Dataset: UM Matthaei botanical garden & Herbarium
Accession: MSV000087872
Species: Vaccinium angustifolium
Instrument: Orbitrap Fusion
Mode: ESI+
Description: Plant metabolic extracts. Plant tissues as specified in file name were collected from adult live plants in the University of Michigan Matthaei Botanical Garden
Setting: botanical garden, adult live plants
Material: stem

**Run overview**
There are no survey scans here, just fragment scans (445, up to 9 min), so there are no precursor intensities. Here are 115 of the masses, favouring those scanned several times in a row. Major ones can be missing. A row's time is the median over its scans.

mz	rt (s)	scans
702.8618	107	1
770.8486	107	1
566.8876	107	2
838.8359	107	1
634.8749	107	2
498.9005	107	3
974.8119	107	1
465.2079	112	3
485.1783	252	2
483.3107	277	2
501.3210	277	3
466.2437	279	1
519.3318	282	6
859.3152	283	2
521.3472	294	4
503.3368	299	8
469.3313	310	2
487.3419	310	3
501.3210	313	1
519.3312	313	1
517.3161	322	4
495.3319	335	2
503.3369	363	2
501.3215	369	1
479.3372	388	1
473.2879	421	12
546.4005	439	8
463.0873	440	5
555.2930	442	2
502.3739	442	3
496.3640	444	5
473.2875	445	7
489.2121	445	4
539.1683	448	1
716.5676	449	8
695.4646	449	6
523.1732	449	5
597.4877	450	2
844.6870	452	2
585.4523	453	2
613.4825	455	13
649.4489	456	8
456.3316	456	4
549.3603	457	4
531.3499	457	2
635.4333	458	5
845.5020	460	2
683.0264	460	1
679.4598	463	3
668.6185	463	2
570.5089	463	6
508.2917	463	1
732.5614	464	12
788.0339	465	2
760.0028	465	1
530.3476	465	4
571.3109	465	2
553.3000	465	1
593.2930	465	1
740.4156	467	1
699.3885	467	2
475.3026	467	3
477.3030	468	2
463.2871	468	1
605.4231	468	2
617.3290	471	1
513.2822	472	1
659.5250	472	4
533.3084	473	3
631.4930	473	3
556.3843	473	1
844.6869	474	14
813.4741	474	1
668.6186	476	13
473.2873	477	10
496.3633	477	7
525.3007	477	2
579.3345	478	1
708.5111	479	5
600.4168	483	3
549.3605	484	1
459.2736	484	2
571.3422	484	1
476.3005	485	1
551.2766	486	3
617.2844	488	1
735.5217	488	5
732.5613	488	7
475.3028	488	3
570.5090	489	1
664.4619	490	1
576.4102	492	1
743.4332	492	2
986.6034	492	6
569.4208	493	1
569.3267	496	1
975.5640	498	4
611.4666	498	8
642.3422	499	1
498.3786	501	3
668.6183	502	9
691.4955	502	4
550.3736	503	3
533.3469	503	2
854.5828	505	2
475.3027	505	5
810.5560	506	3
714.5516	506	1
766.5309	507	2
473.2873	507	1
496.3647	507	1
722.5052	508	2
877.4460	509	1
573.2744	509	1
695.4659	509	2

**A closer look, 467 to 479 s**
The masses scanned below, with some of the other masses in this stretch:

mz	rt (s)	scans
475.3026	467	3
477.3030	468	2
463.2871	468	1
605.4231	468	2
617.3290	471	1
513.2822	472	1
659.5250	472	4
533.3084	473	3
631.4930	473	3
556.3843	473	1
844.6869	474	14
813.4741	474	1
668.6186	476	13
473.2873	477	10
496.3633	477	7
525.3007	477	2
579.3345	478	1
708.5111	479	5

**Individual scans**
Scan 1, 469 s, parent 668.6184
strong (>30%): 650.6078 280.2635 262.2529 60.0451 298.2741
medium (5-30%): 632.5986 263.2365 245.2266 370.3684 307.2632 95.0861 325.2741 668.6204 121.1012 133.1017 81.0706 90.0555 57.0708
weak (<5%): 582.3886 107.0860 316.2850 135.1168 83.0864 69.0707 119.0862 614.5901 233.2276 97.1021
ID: C41H82NO5+; most likely C41H81NO5 as [M+H]+. No structure assigned.
Peak assignments: m/z 57.0708 C4H9+; m/z 60.0451 C2H6NO+; m/z 69.0707 C5H9+; m/z 81.0706 C6H9+; m/z 83.0864 C6H11+; m/z 90.0555 C3H8NO2+; m/z 95.0861 C7H11+; m/z 107.0860 C8H11+; m/z 121.1012 C9H13+; m/z 133.1017 C10H13+; m/z 135.1168 C10H15+; m/z 245.2266 C18H29+; m/z 262.2529 C18H32N+; m/z 263.2365 C18H31O+; m/z 280.2635 C18H34NO+; m/z 298.2741 C18H36NO2+; m/z 307.2632 C20H35O2+; m/z 316.2850 C18H38NO3+; m/z 325.2741 C20H37O3+; m/z 370.3684 C23H48NO2+; m/z 632.5986 C41H78NO3+ (2 H2O lost); m/z 650.6078 C41H80NO4+ (H2O lost); m/z 668.6204 C41H82NO5+ precursor

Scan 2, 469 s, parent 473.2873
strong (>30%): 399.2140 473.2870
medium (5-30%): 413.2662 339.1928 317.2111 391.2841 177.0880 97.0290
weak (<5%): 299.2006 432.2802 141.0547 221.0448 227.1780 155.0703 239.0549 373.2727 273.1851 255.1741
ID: C26H42NaO6+; most likely C26H42O6 as [M+Na]+. No structure assigned. Likely class: Prenol lipids.
Peak assignments: m/z 97.0290 C5H5O2+; m/z 141.0547 C7H9O3+; m/z 177.0880 C9H14NaO2+; m/z 299.2006 C20H27O2+; m/z 317.2111 C20H29O3+; m/z 339.1928 C20H28NaO3+; m/z 399.2140 C22H32NaO5+ (C4H10O lost); m/z 413.2662 C24H38NaO4+ (C2H4O2 lost); m/z 473.2870 C26H42NaO6+ precursor

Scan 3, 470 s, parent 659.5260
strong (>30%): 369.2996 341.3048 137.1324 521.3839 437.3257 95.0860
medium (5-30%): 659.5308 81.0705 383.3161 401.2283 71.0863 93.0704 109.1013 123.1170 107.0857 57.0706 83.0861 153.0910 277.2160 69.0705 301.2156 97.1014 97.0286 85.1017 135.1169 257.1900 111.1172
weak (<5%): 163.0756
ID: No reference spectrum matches. Formula candidates: C41H71O6+, score 0.49. Fragments with one fitting formula: 137.1324 C10H17+, 135.1169 C10H15+, 123.1170 C9H15+, 111.1172 C8H15+, 109.1013 C8H13+, 107.0857 C8H11+, 97.1014 C7H13+, 97.0286 C5H5O2+, 95.0860 C7H11+, 93.0704 C7H9+, 85.1017 C6H13+, 83.0861 C6H11+, 81.0705 C6H9+, 71.0863 C5H11+, 69.0705 C5H9+, 57.0706 C4H9+.

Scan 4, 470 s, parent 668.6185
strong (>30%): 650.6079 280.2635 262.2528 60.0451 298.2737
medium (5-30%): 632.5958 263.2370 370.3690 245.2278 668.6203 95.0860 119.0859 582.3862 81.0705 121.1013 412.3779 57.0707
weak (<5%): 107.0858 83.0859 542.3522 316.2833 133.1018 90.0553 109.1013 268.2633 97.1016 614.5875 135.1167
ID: C41H82NO5+; most likely C41H81NO5 as [M+H]+. No structure assigned.
Peak assignments: m/z 57.0707 C4H9+; m/z 60.0451 C2H6NO+; m/z 81.0705 C6H9+; m/z 83.0859 C6H11+; m/z 90.0553 C3H8NO2+; m/z 95.0860 C7H11+; m/z 97.1016 C7H13+; m/z 107.0858 C8H11+; m/z 109.1013 C8H13+; m/z 119.0859 C9H11+; m/z 121.1013 C9H13+; m/z 133.1018 C10H13+; m/z 245.2278 C18H29+; m/z 262.2528 C18H32N+; m/z 263.2370 C18H31O+; m/z 268.2633 C17H34NO+; m/z 280.2635 C18H34NO+; m/z 298.2737 C18H36NO2+; m/z 316.2833 C18H38NO3+; m/z 370.3690 C23H48NO2+; m/z 412.3779 C25H50NO3+; m/z 614.5875 C41H76NO2+ (3 H2O lost); m/z 632.5958 C41H78NO3+ (2 H2O lost); m/z 650.6079 C41H80NO4+ (H2O lost); m/z 668.6203 C41H82NO5+ precursor

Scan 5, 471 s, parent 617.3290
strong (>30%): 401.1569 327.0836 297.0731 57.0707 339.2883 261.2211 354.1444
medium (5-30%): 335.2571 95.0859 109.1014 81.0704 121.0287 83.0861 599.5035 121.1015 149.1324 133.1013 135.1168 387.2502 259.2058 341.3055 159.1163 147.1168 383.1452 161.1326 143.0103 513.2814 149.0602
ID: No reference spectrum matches. Formula candidates: C27H54O13P+, score 0.73; C32H50NaO10+, score 0.18. The first would be C27H53O13P as [M+H]+. If C27H54O13P+: fragment formulas: 513.2814 C23H46O10P+, 401.1569 C15H30O10P+, 387.2502 C17H40O7P+, 383.1452 C15H28O9P+, 341.3055 C21H41O3+, 339.2883 C21H39O3+, 335.2571 C21H35O3+, 327.0836 C11H20O9P+, 297.0731 C10H18O8P+, 261.2211 C18H29O+, 259.2058 C18H27O+, 161.1326 C12H17+, 159.1163 C12H15+, 149.1324 C11H17+, 149.0602 C9H9O2+, 147.1168 C11H15+, 143.0103 C2H8O5P+, 135.1168 C10H15+, 133.1013 C10H13+, 121.1015 C9H13+, 121.0287 C7H5O2+, 109.1014 C8H13+, 95.0859 C7H11+, 83.0861 C6H11+, 81.0704 C6H9+, 57.0707 C4H9+.

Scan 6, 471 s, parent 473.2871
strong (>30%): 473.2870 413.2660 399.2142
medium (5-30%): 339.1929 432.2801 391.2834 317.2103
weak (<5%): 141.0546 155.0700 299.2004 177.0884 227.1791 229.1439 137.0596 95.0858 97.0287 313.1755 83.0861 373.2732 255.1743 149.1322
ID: C26H42NaO6+; most likely C26H42O6 as [M+Na]+. No structure assigned. Likely class: Prenol lipids.
Peak assignments: m/z 141.0546 C7H9O3+; m/z 155.0700 C8H11O3+; m/z 299.2004 C20H27O2+; m/z 339.1929 C20H28NaO3+; m/z 399.2142 C22H32NaO5+ (C4H10O lost); m/z 413.2660 C24H38NaO4+ (C2H4O2 lost); m/z 473.2870 C26H42NaO6+ precursor

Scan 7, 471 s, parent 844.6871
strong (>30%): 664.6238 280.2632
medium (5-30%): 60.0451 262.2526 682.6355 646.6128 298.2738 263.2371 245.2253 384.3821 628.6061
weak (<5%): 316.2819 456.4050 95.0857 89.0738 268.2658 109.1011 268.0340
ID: C48H94NO10+; most likely C48H93NO10 as [M+H]+. No structure assigned. Likely class: Sphingolipids.
Peak assignments: m/z 60.0451 C2H6NO+; m/z 262.2526 C18H32N+; m/z 263.2371 C18H31O+; m/z 280.2632 C18H34NO+; m/z 298.2738 C18H36NO2+; m/z 384.3821 C24H50NO2+; m/z 646.6128 C42H80NO3+; m/z 664.6238 C42H82NO4+; m/z 682.6355 C42H84NO5+

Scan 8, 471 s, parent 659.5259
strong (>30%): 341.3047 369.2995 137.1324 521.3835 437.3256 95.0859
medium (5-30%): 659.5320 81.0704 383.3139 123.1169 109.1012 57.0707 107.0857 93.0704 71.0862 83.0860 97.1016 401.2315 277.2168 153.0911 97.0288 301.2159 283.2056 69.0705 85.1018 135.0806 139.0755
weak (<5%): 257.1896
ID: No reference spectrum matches. Formula candidates: C41H71O6+, score 0.76. The first would be C41H70O6 as [M+H]+. If C41H71O6+: assigned ions: 521.3835 C31H53O6+, 437.3256 C26H45O5+, 369.2995 C22H41O4+, 341.3047 C21H41O3+, 301.2159 C20H29O2+, 283.2056 C20H27O+, 277.2168 C18H29O2+, 257.1896 C18H25O+, 153.0911 C9H13O2+, 139.0755 C8H11O2+, 137.1324 C10H17+, 135.0806 C9H11O+, 123.1169 C9H15+, 109.1012 C8H13+, 107.0857 C8H11+, 97.1016 C7H13+, 97.0288 C5H5O2+, 95.0859 C7H11+, 93.0704 C7H9+, 85.1018 C6H13+, 83.0860 C6H11+, 81.0704 C6H9+, 71.0862 C5H11+, 69.0705 C5H9+, 57.0707 C4H9+.

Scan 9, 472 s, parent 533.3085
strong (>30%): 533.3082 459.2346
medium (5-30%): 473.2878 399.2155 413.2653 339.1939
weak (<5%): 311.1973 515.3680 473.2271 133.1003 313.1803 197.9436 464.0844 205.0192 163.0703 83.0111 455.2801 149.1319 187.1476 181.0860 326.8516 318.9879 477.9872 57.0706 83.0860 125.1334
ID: C28H46NaO8+; most likely C28H46O8 as [M+Na]+. No structure assigned.
Peak assignments: m/z 311.1973 C19H28NaO2+; m/z 339.1939 C20H28NaO3+; m/z 399.2155 C22H32NaO5+; m/z 413.2653 C24H38NaO4+; m/z 459.2346 C24H36NaO7+ (C4H10O lost); m/z 473.2878 C26H42NaO6+ (C2H4O2 lost); m/z 533.3082 C28H46NaO8+ precursor

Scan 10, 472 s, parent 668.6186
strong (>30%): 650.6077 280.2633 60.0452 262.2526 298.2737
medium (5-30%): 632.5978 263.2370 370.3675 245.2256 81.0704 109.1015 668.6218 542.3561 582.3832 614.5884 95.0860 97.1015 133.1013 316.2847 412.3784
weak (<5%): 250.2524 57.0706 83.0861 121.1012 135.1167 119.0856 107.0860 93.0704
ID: C41H82NO5+; most likely C41H81NO5 as [M+H]+. No structure assigned.
Peak assignments: m/z 57.0706 C4H9+; m/z 60.0452 C2H6NO+; m/z 81.0704 C6H9+; m/z 83.0861 C6H11+; m/z 95.0860 C7H11+; m/z 97.1015 C7H13+; m/z 109.1015 C8H13+; m/z 119.0856 C9H11+; m/z 121.1012 C9H13+; m/z 133.1013 C10H13+; m/z 135.1167 C10H15+; m/z 245.2256 C18H29+; m/z 250.2524 C17H32N+; m/z 262.2526 C18H32N+; m/z 263.2370 C18H31O+; m/z 280.2633 C18H34NO+; m/z 298.2737 C18H36NO2+; m/z 316.2847 C18H38NO3+; m/z 370.3675 C23H48NO2+; m/z 412.3784 C25H50NO3+; m/z 614.5884 C41H76NO2+ (3 H2O lost); m/z 632.5978 C41H78NO3+ (2 H2O lost); m/z 650.6077 C41H80NO4+ (H2O lost); m/z 668.6218 C41H82NO5+ precursor

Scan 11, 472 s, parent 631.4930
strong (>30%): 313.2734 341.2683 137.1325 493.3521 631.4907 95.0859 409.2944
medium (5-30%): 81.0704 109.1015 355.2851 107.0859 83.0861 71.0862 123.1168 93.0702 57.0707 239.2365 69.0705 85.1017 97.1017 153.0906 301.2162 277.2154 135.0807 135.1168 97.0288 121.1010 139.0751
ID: Tentative composition C39H67O6+.
Peak assignments: m/z 57.0707 C4H9+; m/z 69.0705 C5H9+; m/z 71.0862 C5H11+; m/z 81.0704 C6H9+; m/z 83.0861 C6H11+; m/z 85.1017 C6H13+; m/z 93.0702 C7H9+; m/z 95.0859 C7H11+; m/z 97.0288 C5H5O2+; m/z 97.1017 C7H13+; m/z 107.0859 C8H11+; m/z 109.1015 C8H13+; m/z 121.1010 C9H13+; m/z 123.1168 C9H15+; m/z 135.0807 C9H11O+; m/z 135.1168 C10H15+; m/z 137.1325 C10H17+; m/z 139.0751 C8H11O2+; m/z 153.0906 C9H13O2+; m/z 239.2365 C16H31O+; m/z 277.2154 C18H29O2+; m/z 301.2162 C20H29O2+; m/z 313.2734 C19H37O3+; m/z 341.2683 C20H37O4+; m/z 355.2851 C21H39O4+; m/z 409.2944 C24H41O5+; m/z 493.3521 C29H49O6+; m/z 631.4907 C39H67O6+ precursor

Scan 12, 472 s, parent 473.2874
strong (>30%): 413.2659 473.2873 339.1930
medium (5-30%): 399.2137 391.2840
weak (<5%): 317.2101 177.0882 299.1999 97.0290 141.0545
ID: C26H42NaO6+; most likely C26H42O6 as [M+Na]+. No structure assigned. Likely class: Prenol lipids.
Peak assignments: m/z 177.0882 C9H14NaO2+; m/z 339.1930 C20H28NaO3+; m/z 399.2137 C22H32NaO5+ (C4H10O lost); m/z 413.2659 C24H38NaO4+ (C2H4O2 lost); m/z 473.2873 C26H42NaO6+ precursor

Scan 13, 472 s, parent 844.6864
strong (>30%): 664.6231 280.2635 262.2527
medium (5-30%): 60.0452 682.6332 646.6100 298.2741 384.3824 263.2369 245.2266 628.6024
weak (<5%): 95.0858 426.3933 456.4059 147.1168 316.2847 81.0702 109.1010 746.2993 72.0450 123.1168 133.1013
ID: Tentatively the lipid HexCer 42:1;O4 (C48H93NO10, [M+H]+).
Peak assignments: m/z 60.0452 C2H6NO+; m/z 245.2266 C18H29+; m/z 262.2527 C18H32N+; m/z 263.2369 C18H31O+; m/z 280.2635 C18H34NO+; m/z 298.2741 C18H36NO2+; m/z 384.3824 C24H50NO2+; m/z 664.6231 C42H82NO4+; m/z 682.6332 C42H84NO5+

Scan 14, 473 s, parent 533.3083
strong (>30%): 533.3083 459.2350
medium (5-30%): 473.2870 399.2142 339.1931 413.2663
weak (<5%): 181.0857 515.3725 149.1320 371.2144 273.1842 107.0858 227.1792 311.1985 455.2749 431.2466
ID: C28H46NaO8+; most likely C28H46O8 as [M+Na]+. No structure assigned.
Peak assignments: m/z 149.1320 C11H17+; m/z 181.0857 C10H13O3+; m/z 339.1931 C20H28NaO3+; m/z 399.2142 C22H32NaO5+; m/z 413.2663 C24H38NaO4+; m/z 459.2350 C24H36NaO7+ (C4H10O lost); m/z 473.2870 C26H42NaO6+ (C2H4O2 lost); m/z 533.3083 C28H46NaO8+ precursor

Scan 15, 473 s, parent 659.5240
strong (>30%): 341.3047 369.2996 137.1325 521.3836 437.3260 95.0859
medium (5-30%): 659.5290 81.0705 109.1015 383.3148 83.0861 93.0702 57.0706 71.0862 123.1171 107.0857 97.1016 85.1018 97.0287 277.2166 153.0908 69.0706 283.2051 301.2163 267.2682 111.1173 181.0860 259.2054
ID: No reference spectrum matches. Formula candidates: C41H71O6+, score 0.83. The first would be C41H70O6 as [M+H]+. If C41H71O6+: assigned ions: 521.3836 C31H53O6+, 437.3260 C26H45O5+, 383.3148 C23H43O4+, 369.2996 C22H41O4+, 341.3047 C21H41O3+, 301.2163 C20H29O2+, 283.2051 C20H27O+, 277.2166 C18H29O2+, 267.2682 C18H35O+, 259.2054 C18H27O+, 181.0860 C10H13O3+, 153.0908 C9H13O2+, 137.1325 C10H17+, 123.1171 C9H15+, 111.1173 C8H15+, 109.1015 C8H13+, 107.0857 C8H11+, 97.1016 C7H13+, 97.0287 C5H5O2+, 95.0859 C7H11+, 93.0702 C7H9+, 85.1018 C6H13+, 83.0861 C6H11+, 81.0705 C6H9+, 71.0862 C5H11+, 69.0706 C5H9+, 57.0706 C4H9+.

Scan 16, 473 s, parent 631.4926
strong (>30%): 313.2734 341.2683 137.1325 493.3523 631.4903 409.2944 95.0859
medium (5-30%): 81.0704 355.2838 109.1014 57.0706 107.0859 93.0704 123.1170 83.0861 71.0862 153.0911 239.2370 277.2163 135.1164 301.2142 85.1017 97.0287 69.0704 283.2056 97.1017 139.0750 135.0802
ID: Tentative composition C39H67O6+.
Peak assignments: m/z 57.0706 C4H9+; m/z 69.0704 C5H9+; m/z 71.0862 C5H11+; m/z 81.0704 C6H9+; m/z 83.0861 C6H11+; m/z 85.1017 C6H13+; m/z 93.0704 C7H9+; m/z 95.0859 C7H11+; m/z 97.0287 C5H5O2+; m/z 97.1017 C7H13+; m/z 107.0859 C8H11+; m/z 109.1014 C8H13+; m/z 123.1170 C9H15+; m/z 135.0802 C9H11O+; m/z 135.1164 C10H15+; m/z 137.1325 C10H17+; m/z 139.0750 C8H11O2+; m/z 153.0911 C9H13O2+; m/z 239.2370 C16H31O+; m/z 277.2163 C18H29O2+; m/z 283.2056 C20H27O+; m/z 313.2734 C19H37O3+; m/z 341.2683 C20H37O4+; m/z 355.2838 C21H39O4+; m/z 409.2944 C24H41O5+; m/z 493.3523 C29H49O6+; m/z 631.4903 C39H67O6+ precursor

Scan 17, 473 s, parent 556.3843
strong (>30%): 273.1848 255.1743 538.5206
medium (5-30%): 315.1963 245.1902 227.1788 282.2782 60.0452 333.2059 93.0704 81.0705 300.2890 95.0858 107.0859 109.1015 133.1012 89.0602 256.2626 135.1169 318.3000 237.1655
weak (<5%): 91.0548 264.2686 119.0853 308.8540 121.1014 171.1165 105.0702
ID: Tentative composition C30H54NO8+.
Peak assignments: m/z 60.0452 C2H6NO+; m/z 81.0705 C6H9+; m/z 91.0548 C7H7+; m/z 93.0704 C7H9+; m/z 95.0858 C7H11+; m/z 107.0859 C8H11+; m/z 109.1015 C8H13+; m/z 119.0853 C9H11+; m/z 121.1014 C9H13+; m/z 133.1012 C10H13+; m/z 135.1169 C10H15+; m/z 171.1165 C13H15+; m/z 227.1788 C17H23+; m/z 245.1902 C17H25O+; m/z 255.1743 C18H23O+; m/z 256.2626 C16H34NO+; m/z 264.2686 C18H34N+; m/z 273.1848 C18H25O2+; m/z 282.2782 C18H36NO+; m/z 300.2890 C18H38NO2+; m/z 318.3000 C18H40NO3+

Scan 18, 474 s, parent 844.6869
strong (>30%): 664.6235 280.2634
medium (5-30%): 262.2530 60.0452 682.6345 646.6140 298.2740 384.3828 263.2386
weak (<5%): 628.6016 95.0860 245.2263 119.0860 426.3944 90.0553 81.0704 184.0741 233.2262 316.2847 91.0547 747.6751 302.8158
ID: C48H94NO10+; most likely C48H93NO10 as [M+H]+. No structure assigned. Likely class: Sphingolipids.
Peak assignments: m/z 60.0452 C2H6NO+; m/z 95.0860 C7H11+; m/z 245.2263 C18H29+; m/z 262.2530 C18H32N+; m/z 263.2386 C18H31O+; m/z 280.2634 C18H34NO+; m/z 298.2740 C18H36NO2+; m/z 384.3828 C24H50NO2+; m/z 646.6140 C42H80NO3+; m/z 664.6235 C42H82NO4+; m/z 682.6345 C42H84NO5+

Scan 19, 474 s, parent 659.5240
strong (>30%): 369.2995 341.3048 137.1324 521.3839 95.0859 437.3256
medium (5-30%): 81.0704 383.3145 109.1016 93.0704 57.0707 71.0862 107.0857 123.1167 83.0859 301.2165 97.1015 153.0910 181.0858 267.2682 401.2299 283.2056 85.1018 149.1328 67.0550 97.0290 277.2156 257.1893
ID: Tentative composition C39H72NaO6+. The call may need more than this one scan.
Peak assignments: m/z 57.0707 C4H9+; m/z 67.0550 C5H7+; m/z 71.0862 C5H11+; m/z 81.0704 C6H9+; m/z 83.0859 C6H11+; m/z 85.1018 C6H13+; m/z 93.0704 C7H9+; m/z 95.0859 C7H11+; m/z 97.0290 C5H5O2+; m/z 97.1015 C7H13+; m/z 107.0857 C8H11+; m/z 109.1016 C8H13+; m/z 123.1167 C9H15+; m/z 137.1324 C10H17+; m/z 149.1328 C11H17+; m/z 153.0910 C9H13O2+; m/z 181.0858 C10H13O3+; m/z 257.1893 C18H25O+; m/z 267.2682 C18H35O+; m/z 277.2156 C18H29O2+; m/z 283.2056 C20H27O+; m/z 301.2165 C20H29O2+; m/z 341.3048 C21H41O3+

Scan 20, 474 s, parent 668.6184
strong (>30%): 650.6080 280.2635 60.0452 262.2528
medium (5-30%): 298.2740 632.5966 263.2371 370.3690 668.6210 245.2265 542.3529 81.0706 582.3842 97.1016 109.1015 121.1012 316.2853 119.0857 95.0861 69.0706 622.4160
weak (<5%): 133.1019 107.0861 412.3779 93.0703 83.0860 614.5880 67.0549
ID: C41H82NO5+; most likely C41H81NO5 as [M+H]+. No structure assigned.
Peak assignments: m/z 60.0452 C2H6NO+; m/z 69.0706 C5H9+; m/z 81.0706 C6H9+; m/z 83.0860 C6H11+; m/z 93.0703 C7H9+; m/z 95.0861 C7H11+; m/z 97.1016 C7H13+; m/z 107.0861 C8H11+; m/z 109.1015 C8H13+; m/z 119.0857 C9H11+; m/z 121.1012 C9H13+; m/z 133.1019 C10H13+; m/z 245.2265 C18H29+; m/z 262.2528 C18H32N+; m/z 263.2371 C18H31O+; m/z 280.2635 C18H34NO+; m/z 298.2740 C18H36NO2+; m/z 316.2853 C18H38NO3+; m/z 370.3690 C23H48NO2+; m/z 412.3779 C25H50NO3+; m/z 632.5966 C41H78NO3+ (2 H2O lost); m/z 650.6080 C41H80NO4+ (H2O lost); m/z 668.6210 C41H82NO5+ precursor

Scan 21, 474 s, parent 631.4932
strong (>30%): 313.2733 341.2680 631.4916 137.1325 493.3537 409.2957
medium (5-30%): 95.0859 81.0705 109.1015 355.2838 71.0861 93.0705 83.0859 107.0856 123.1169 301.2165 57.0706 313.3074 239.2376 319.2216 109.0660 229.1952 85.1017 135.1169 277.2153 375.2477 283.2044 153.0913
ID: Tentative composition C39H67O6+.
Peak assignments: m/z 57.0706 C4H9+; m/z 71.0861 C5H11+; m/z 81.0705 C6H9+; m/z 83.0859 C6H11+; m/z 85.1017 C6H13+; m/z 93.0705 C7H9+; m/z 95.0859 C7H11+; m/z 107.0856 C8H11+; m/z 109.1015 C8H13+; m/z 123.1169 C9H15+; m/z 135.1169 C10H15+; m/z 137.1325 C10H17+; m/z 153.0913 C9H13O2+; m/z 229.1952 C17H25+; m/z 239.2376 C16H31O+; m/z 277.2153 C18H29O2+; m/z 283.2044 C20H27O+; m/z 301.2165 C20H29O2+; m/z 313.2733 C19H37O3+; m/z 341.2680 C20H37O4+; m/z 355.2838 C21H39O4+; m/z 409.2957 C24H41O5+; m/z 493.3537 C29H49O6+; m/z 631.4916 C39H67O6+ precursor

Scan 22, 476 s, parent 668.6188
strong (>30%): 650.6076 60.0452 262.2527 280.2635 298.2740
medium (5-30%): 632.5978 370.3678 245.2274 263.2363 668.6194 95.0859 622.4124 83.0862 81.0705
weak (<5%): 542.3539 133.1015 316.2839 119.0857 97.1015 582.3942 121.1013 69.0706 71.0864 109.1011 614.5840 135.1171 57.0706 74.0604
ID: C41H82NO5+; most likely C41H81NO5 as [M+H]+. No structure assigned.
Peak assignments: m/z 60.0452 C2H6NO+; m/z 81.0705 C6H9+; m/z 83.0862 C6H11+; m/z 95.0859 C7H11+; m/z 97.1015 C7H13+; m/z 119.0857 C9H11+; m/z 133.1015 C10H13+; m/z 245.2274 C18H29+; m/z 262.2527 C18H32N+; m/z 263.2363 C18H31O+; m/z 280.2635 C18H34NO+; m/z 298.2740 C18H36NO2+; m/z 316.2839 C18H38NO3+; m/z 370.3678 C23H48NO2+; m/z 632.5978 C41H78NO3+ (2 H2O lost); m/z 650.6076 C41H80NO4+ (H2O lost); m/z 668.6194 C41H82NO5+ precursor

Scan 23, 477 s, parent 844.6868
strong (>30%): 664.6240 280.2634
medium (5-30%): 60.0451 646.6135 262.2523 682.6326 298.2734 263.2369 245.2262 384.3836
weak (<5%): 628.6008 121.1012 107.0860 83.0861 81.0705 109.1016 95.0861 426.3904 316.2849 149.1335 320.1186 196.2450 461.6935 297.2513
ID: Tentatively the lipid HexCer 42:1;O4 (C48H93NO10, [M+H]+).
Peak assignments: m/z 60.0451 C2H6NO+; m/z 245.2262 C18H29+; m/z 262.2523 C18H32N+; m/z 263.2369 C18H31O+; m/z 280.2634 C18H34NO+; m/z 298.2734 C18H36NO2+; m/z 384.3836 C24H50NO2+; m/z 646.6135 C42H80NO3+; m/z 664.6240 C42H82NO4+; m/z 682.6326 C42H84NO5+

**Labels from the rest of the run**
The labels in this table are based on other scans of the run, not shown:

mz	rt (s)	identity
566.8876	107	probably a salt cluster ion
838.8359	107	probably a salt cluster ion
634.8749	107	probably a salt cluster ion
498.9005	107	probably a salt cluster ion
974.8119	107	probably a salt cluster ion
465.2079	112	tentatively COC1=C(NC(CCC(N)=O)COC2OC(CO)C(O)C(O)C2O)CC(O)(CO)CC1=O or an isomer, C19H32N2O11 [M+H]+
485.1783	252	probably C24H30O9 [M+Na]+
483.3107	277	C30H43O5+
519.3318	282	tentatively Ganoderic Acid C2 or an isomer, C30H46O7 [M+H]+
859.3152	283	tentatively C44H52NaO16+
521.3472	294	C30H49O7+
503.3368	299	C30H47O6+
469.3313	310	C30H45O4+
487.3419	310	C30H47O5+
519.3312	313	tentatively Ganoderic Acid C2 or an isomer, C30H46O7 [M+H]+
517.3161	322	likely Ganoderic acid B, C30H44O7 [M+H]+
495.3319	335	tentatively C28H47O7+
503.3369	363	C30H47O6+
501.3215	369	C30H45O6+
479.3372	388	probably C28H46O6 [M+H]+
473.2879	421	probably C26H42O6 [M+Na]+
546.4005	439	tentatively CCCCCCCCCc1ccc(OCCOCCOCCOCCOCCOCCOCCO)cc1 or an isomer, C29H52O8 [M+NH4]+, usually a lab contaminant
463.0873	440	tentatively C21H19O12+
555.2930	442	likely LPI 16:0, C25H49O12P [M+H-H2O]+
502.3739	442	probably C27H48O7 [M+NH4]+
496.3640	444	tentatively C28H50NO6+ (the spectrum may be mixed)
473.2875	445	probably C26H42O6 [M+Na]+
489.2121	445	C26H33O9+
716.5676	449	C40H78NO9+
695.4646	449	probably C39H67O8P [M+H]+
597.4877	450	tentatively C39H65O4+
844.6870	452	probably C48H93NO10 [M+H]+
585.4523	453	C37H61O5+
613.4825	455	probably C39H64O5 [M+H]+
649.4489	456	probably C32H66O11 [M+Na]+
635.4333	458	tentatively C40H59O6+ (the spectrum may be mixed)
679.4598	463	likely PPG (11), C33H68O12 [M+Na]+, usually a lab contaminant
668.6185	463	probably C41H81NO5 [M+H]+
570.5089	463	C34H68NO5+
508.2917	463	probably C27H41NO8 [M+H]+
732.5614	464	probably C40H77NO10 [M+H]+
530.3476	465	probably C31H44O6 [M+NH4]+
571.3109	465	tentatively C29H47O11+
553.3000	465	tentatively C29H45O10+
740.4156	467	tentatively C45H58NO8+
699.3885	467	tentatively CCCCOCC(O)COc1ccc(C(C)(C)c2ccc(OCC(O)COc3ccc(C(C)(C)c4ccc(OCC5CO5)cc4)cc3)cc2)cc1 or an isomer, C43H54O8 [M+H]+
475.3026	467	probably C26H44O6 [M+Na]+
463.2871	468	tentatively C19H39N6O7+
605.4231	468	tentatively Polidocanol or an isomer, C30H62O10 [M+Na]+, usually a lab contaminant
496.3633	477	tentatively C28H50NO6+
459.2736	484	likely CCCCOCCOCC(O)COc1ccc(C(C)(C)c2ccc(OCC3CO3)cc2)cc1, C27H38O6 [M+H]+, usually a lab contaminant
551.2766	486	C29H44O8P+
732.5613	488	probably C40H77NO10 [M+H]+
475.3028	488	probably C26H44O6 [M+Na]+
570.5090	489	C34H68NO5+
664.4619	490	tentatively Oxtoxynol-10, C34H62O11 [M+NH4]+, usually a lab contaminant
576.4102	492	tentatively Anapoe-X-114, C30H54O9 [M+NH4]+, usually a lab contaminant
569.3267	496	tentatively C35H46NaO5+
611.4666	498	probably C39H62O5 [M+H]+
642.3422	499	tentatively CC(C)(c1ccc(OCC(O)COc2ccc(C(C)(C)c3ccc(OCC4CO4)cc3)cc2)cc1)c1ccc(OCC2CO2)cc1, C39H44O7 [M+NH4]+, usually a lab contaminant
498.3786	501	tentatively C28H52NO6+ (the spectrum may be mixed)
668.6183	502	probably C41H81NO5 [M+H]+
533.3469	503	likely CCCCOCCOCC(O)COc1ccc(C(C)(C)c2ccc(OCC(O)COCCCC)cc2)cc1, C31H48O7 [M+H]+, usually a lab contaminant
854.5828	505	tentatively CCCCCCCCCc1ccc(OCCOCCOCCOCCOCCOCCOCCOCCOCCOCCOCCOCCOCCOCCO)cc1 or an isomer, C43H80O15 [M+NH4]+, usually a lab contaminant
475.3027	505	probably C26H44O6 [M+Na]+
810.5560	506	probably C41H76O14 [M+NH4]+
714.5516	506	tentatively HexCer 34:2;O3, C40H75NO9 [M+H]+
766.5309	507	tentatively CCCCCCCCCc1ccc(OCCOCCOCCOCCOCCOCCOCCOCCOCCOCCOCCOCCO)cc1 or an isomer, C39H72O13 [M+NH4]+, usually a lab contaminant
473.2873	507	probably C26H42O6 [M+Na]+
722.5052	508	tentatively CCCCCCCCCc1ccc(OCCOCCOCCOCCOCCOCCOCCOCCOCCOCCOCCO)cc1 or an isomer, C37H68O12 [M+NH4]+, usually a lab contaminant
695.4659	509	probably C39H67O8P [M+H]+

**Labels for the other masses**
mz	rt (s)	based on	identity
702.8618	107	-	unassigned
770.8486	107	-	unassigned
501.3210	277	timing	probably [M+H-H2O]+ of the molecule that gives 519.3318 (tentatively Ganoderic Acid C2 or an isomer)
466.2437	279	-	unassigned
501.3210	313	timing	probably [M+H-H2O]+ of the molecule that gives 519.3312 (tentatively Ganoderic Acid C2 or an isomer)
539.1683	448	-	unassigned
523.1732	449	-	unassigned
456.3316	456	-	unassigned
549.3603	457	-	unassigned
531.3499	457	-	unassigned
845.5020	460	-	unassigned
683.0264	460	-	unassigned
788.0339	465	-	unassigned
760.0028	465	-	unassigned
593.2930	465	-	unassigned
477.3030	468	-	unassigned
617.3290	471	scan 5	unassigned
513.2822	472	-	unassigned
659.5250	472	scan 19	tentatively C39H72NaO6+
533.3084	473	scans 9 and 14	probably C28H46O8 [M+Na]+
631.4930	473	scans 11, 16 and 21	tentatively C39H67O6+
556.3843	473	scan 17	tentatively C30H54NO8+
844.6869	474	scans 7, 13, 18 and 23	tentatively HexCer 42:1;O4, C48H93NO10 [M+H]+
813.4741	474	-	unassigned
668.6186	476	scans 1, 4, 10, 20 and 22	probably C41H81NO5 [M+H]+
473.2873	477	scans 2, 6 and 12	probably C26H42O6 [M+Na]+
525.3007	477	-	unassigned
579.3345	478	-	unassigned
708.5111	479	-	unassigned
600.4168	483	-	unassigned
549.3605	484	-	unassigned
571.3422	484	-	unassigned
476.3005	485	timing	probably [M+NH4]+ of the molecule that gives 459.2736 (C27H38O6), usually a lab contaminant
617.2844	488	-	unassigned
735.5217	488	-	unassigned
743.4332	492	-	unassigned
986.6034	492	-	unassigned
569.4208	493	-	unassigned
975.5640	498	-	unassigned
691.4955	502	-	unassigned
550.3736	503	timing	probably [M+NH4]+ of the molecule that gives 533.3469 (C31H48O7), usually a lab contaminant
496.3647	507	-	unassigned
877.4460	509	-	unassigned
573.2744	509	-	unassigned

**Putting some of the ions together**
- At 282 s, 2 masses probably come from one molecule, tentatively Ganoderic Acid C2 or an isomer (C30H46O7): 519.3318 [M+H]+ and 501.3210 [M+H-H2O]+.
- At 313 s, 2 masses probably come from one molecule, tentatively Ganoderic Acid C2 or an isomer (C30H46O7): 519.3312 [M+H]+ and 501.3210 [M+H-H2O]+.
- At 484 s, 2 masses probably come from one molecule, likely CCCCOCCOCC(O)COc1ccc(C(C)(C)c2ccc(OCC3CO3)cc2)cc1 (C27H38O6), usually a lab contaminant: 459.2736 [M+H]+ and 476.3005 [M+NH4]+.
- At 503 s, 2 masses probably come from one molecule, likely CCCCOCCOCC(O)COc1ccc(C(C)(C)c2ccc(OCC(O)COCCCC)cc2)cc1 (C31H48O7), usually a lab contaminant: 533.3469 [M+H]+ and 550.3736 [M+NH4]+.